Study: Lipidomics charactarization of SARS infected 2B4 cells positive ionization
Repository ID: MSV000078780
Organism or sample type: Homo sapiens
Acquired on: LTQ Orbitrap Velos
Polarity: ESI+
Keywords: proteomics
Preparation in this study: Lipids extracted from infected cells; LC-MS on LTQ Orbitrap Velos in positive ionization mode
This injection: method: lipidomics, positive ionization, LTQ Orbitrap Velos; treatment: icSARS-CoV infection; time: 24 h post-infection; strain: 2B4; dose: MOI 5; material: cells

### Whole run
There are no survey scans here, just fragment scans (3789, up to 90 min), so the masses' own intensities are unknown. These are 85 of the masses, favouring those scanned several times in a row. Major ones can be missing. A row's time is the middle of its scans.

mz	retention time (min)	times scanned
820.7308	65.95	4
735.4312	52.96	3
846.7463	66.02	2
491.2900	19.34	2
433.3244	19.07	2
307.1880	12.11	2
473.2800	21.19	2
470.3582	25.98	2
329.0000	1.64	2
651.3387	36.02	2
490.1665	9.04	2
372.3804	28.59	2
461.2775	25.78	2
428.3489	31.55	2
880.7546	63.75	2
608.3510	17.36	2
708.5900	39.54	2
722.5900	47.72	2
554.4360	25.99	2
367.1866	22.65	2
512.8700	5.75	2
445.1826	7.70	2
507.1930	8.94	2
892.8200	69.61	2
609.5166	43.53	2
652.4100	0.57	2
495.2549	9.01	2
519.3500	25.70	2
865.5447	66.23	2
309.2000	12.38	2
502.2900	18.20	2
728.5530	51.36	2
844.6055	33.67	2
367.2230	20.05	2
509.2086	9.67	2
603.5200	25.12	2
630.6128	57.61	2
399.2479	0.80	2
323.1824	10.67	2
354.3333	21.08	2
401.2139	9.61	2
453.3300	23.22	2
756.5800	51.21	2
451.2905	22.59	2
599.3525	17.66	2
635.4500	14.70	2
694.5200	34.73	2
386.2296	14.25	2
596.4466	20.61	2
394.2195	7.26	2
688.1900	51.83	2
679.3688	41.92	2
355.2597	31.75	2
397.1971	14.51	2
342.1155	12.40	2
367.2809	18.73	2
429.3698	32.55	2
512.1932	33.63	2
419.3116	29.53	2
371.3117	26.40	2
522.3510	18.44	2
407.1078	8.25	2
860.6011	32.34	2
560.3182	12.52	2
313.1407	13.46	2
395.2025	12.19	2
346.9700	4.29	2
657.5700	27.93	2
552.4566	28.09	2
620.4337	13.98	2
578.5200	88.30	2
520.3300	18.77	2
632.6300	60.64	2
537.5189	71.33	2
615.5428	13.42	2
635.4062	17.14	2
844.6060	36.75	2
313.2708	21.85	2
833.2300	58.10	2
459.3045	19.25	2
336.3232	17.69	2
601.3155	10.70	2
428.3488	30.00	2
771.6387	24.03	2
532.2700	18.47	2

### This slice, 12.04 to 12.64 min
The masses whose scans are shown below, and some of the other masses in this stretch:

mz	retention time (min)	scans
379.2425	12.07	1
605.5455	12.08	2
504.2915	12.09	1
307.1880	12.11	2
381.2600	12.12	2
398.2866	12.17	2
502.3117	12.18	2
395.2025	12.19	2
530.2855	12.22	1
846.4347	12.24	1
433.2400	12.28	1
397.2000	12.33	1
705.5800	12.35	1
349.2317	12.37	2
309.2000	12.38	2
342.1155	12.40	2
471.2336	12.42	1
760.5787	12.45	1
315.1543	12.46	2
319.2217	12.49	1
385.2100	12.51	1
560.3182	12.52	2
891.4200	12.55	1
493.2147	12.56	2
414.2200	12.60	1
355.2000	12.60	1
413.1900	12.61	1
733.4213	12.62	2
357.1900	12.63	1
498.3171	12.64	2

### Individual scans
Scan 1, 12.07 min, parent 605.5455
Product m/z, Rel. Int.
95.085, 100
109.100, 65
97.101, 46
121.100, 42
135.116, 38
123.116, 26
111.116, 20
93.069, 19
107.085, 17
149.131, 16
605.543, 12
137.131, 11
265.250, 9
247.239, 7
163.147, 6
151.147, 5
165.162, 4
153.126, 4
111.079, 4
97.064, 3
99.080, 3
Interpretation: Ion formula C39H73O4+; adduct and structure open. Class: Glycerolipids.
Annotated peaks:
- 605.543: precursor
- 265.250: C18H33O+
- 247.239: C18H31+
- 165.162: C12H21+
- 163.147: C12H19+
- 153.126: C10H17O+
- 151.147: C11H19+
- 149.131: C11H17+
- 137.131: C10H17+
- 135.116: C10H15+
- 123.116: C9H15+
- 121.100: C9H13+
- 111.116: C8H15+
- 109.100: C8H13+
- 107.085: C8H11+
- 97.101: C7H13+
- 95.085: C7H11+
- 93.069: C7H9+

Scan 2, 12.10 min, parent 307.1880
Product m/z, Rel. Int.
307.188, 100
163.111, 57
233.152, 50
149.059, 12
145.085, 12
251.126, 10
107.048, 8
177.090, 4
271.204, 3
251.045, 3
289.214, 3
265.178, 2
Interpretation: Ion formula C18H27O4+; adduct and structure open.
Annotated peaks:
- 307.188: precursor
- 251.126: C14H19O4+ (C4H8 lost)
- 233.152: C15H21O2+ (C3H6O2 lost)
- 177.090: C11H13O2+
- 163.111: C11H15O+
- 149.059: C9H9O2+
- 145.085: C7H13O3+
- 107.048: C7H7O+

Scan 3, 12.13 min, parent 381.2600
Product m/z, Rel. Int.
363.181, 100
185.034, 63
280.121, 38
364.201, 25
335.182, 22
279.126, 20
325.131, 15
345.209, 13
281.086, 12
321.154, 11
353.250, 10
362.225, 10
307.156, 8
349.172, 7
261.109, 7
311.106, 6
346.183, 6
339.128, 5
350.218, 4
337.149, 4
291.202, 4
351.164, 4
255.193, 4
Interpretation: Ion formula probably C22H37O5+. Another ion of the same compound would help confirm this. Some main peaks are unassigned, so the spectrum may be mixed.

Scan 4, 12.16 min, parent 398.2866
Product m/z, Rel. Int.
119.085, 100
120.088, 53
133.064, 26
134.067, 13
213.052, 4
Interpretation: Ion formula probably C22H40NO5+. This scan alone may not settle the call.
Annotated peaks:
- 133.064: C9H9O+
- 119.085: C9H11+

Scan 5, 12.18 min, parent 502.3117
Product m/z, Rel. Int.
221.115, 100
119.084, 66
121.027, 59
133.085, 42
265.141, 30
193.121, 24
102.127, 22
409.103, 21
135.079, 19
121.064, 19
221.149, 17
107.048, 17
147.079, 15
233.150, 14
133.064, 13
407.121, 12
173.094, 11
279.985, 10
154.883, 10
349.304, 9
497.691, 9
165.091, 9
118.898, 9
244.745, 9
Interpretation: Ion formula probably C29H44NO6+.
Annotated peaks:
- 265.141: C15H21O4+
- 221.115: C13H17O3+
- 193.121: C12H17O2+
- 173.094: C12H13O+
- 147.079: C10H11O+
- 135.079: C9H11O+
- 133.064: C9H9O+
- 121.064: C8H9O+
- 121.027: C7H5O2+
- 119.084: C9H11+
- 107.048: C7H7O+
- 102.127: C6H16N+

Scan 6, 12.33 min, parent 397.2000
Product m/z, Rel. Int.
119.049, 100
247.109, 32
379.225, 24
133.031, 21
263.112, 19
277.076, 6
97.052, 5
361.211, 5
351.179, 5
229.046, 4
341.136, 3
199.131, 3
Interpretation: Ion formula probably C22H26FN4O2+.
Annotated peaks:
- 351.179: C20H23N4O2+ (C2H3F lost)
- 247.109: C18H15O+
- 133.031: C8H4FN+•
- 119.049: C5H8FO2+

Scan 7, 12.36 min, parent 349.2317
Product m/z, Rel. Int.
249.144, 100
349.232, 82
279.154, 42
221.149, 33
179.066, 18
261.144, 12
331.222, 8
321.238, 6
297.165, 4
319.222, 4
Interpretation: Formula candidates: C19H34NaO4+, score 0.36. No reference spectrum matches.

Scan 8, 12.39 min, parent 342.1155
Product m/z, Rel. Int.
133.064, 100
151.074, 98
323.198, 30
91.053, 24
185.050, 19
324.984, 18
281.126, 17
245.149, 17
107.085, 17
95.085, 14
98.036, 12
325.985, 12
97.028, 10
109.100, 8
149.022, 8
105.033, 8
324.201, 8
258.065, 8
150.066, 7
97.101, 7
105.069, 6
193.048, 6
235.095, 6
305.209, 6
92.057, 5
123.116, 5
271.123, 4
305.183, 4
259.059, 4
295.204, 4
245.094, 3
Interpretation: Low-mass fragments fit 123.116 C9H15+, 109.100 C8H13+, 107.085 C8H11+, 105.069 C8H9+, 97.101 C7H13+, 97.028 C5H5O2+, 95.085 C7H11+, 91.053 C7H7+. Often a marker: 91.053 (benzyl or tropylium); isomers are possible. Formula candidates: C15H20NO8+, score 0.43. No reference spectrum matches.

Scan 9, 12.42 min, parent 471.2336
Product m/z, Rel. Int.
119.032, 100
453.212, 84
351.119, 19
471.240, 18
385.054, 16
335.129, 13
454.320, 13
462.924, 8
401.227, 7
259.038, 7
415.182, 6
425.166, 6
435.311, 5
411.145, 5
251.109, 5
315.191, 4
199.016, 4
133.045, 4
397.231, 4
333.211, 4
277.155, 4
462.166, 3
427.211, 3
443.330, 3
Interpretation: Ion formula probably C27H35O7+. This scan alone may not settle the call. Some main peaks are unassigned, so the spectrum may be mixed.

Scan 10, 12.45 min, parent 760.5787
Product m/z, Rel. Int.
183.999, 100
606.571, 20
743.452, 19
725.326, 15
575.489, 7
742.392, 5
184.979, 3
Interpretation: Probably PC 34:1, C42H82NO8P, as [M+H]+.
Annotated peaks:
- 183.999: C3H7NO6P+

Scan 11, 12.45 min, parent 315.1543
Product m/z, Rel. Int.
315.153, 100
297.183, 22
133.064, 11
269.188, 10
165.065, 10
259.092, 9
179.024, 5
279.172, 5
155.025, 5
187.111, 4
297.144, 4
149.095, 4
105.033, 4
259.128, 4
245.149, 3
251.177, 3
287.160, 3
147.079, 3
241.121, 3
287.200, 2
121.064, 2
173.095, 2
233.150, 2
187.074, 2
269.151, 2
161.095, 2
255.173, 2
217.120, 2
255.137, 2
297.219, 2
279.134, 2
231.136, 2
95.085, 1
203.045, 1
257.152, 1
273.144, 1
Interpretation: Neutral losses: H2O to 297.144, CO to 287.160, C4H8 to 259.092. Low-mass fragments fit 149.095 C10H13O+, 121.064 C8H9O+, 95.085 C7H11+. No formula scored well. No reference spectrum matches.

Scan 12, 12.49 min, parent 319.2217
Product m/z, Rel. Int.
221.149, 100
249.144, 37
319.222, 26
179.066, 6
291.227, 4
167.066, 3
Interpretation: C18H32NaO3+; most likely C18H32O3 as [M+Na]+. No structure assigned. This scan alone may not settle the call.
Annotated peaks:
- 319.222: precursor
- 291.227: C17H32NaO2+ (CO lost)
- 249.144: C13H22NaO3+ (C5H10 lost)
- 221.149: C12H22NaO2+ (C6H10O lost)
- 179.066: C8H12NaO3+

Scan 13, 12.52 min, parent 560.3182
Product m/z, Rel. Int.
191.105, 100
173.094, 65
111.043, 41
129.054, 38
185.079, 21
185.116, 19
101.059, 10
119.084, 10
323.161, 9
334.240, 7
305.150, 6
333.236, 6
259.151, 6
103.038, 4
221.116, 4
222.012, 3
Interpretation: C31H46NO8+; most likely C31H42O8 as [M+NH4]+. No structure assigned. Class: Benzene and substituted derivatives.
Annotated peaks:
- 323.161: C21H23O3+
- 305.150: C21H21O2+
- 259.151: C13H23O5+
- 191.105: C12H15O2+
- 185.116: C10H17O3+
- 185.079: C9H13O4+
- 173.094: C12H13O+
- 129.054: C6H9O3+
- 119.084: C9H11+
- 111.043: C6H7O2+
- 103.038: C4H7O3+
- 101.059: C5H9O2+

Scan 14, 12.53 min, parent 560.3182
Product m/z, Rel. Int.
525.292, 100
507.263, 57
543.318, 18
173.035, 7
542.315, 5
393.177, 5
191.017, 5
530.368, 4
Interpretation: Ion formula probably C31H46NO8+. This scan alone may not settle the call. Some main peaks are unassigned, so the spectrum may be mixed.

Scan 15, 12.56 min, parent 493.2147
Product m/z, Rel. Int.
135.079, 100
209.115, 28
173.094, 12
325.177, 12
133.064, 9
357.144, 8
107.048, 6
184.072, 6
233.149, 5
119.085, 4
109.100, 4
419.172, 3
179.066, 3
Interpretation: Low-mass fragments fit 135.079 C9H11O+, 107.048 C7H7O+. No formula scored well. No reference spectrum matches.

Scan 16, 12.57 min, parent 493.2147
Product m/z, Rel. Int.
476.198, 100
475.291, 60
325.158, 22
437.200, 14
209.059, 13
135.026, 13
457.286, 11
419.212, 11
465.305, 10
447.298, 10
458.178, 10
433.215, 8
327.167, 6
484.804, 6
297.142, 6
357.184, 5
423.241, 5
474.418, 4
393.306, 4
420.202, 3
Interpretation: Ion formula probably C27H34NaO7+. Another ion of the same compound would help confirm this. Some main peaks are unassigned, so the spectrum may be mixed.

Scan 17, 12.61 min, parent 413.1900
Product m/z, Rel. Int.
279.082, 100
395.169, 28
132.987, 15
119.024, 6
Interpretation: Ion formula probably C22H30NaO6+. This scan alone may not settle the call.
Annotated peaks:
- 279.082: C12H16NaO6+

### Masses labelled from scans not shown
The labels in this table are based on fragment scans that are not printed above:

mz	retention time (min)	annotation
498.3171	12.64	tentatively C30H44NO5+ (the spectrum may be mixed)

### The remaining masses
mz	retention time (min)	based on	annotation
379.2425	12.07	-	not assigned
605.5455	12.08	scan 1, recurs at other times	C39H73O4+ (perhaps background, or a peak's tail)
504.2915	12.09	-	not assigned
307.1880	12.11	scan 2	C18H27O4+
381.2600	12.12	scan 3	tentatively C22H37O5+ (the spectrum may be mixed)
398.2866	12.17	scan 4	tentatively C22H40NO5+
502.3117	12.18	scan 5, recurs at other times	tentatively C29H44NO6+ (perhaps background, or a peak's tail)
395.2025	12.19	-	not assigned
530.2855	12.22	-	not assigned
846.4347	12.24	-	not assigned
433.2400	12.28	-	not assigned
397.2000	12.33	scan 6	tentatively C22H26FN4O2+
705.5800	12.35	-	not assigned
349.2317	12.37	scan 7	not assigned
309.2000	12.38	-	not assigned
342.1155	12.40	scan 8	not assigned
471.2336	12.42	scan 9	tentatively C27H35O7+ (the spectrum may be mixed)
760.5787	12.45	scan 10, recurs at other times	likely PC 34:1, C42H82NO8P [M+H]+ (perhaps background, or a peak's tail)
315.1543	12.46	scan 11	not assigned
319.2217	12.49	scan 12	probably C18H32O3 [M+Na]+
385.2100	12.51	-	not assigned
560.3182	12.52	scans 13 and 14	probably C31H42O8 [M+NH4]+
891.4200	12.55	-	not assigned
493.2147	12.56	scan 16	tentatively C27H34NaO7+ (the spectrum may be mixed)
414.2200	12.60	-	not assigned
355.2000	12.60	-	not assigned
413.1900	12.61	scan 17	tentatively C22H30NaO6+
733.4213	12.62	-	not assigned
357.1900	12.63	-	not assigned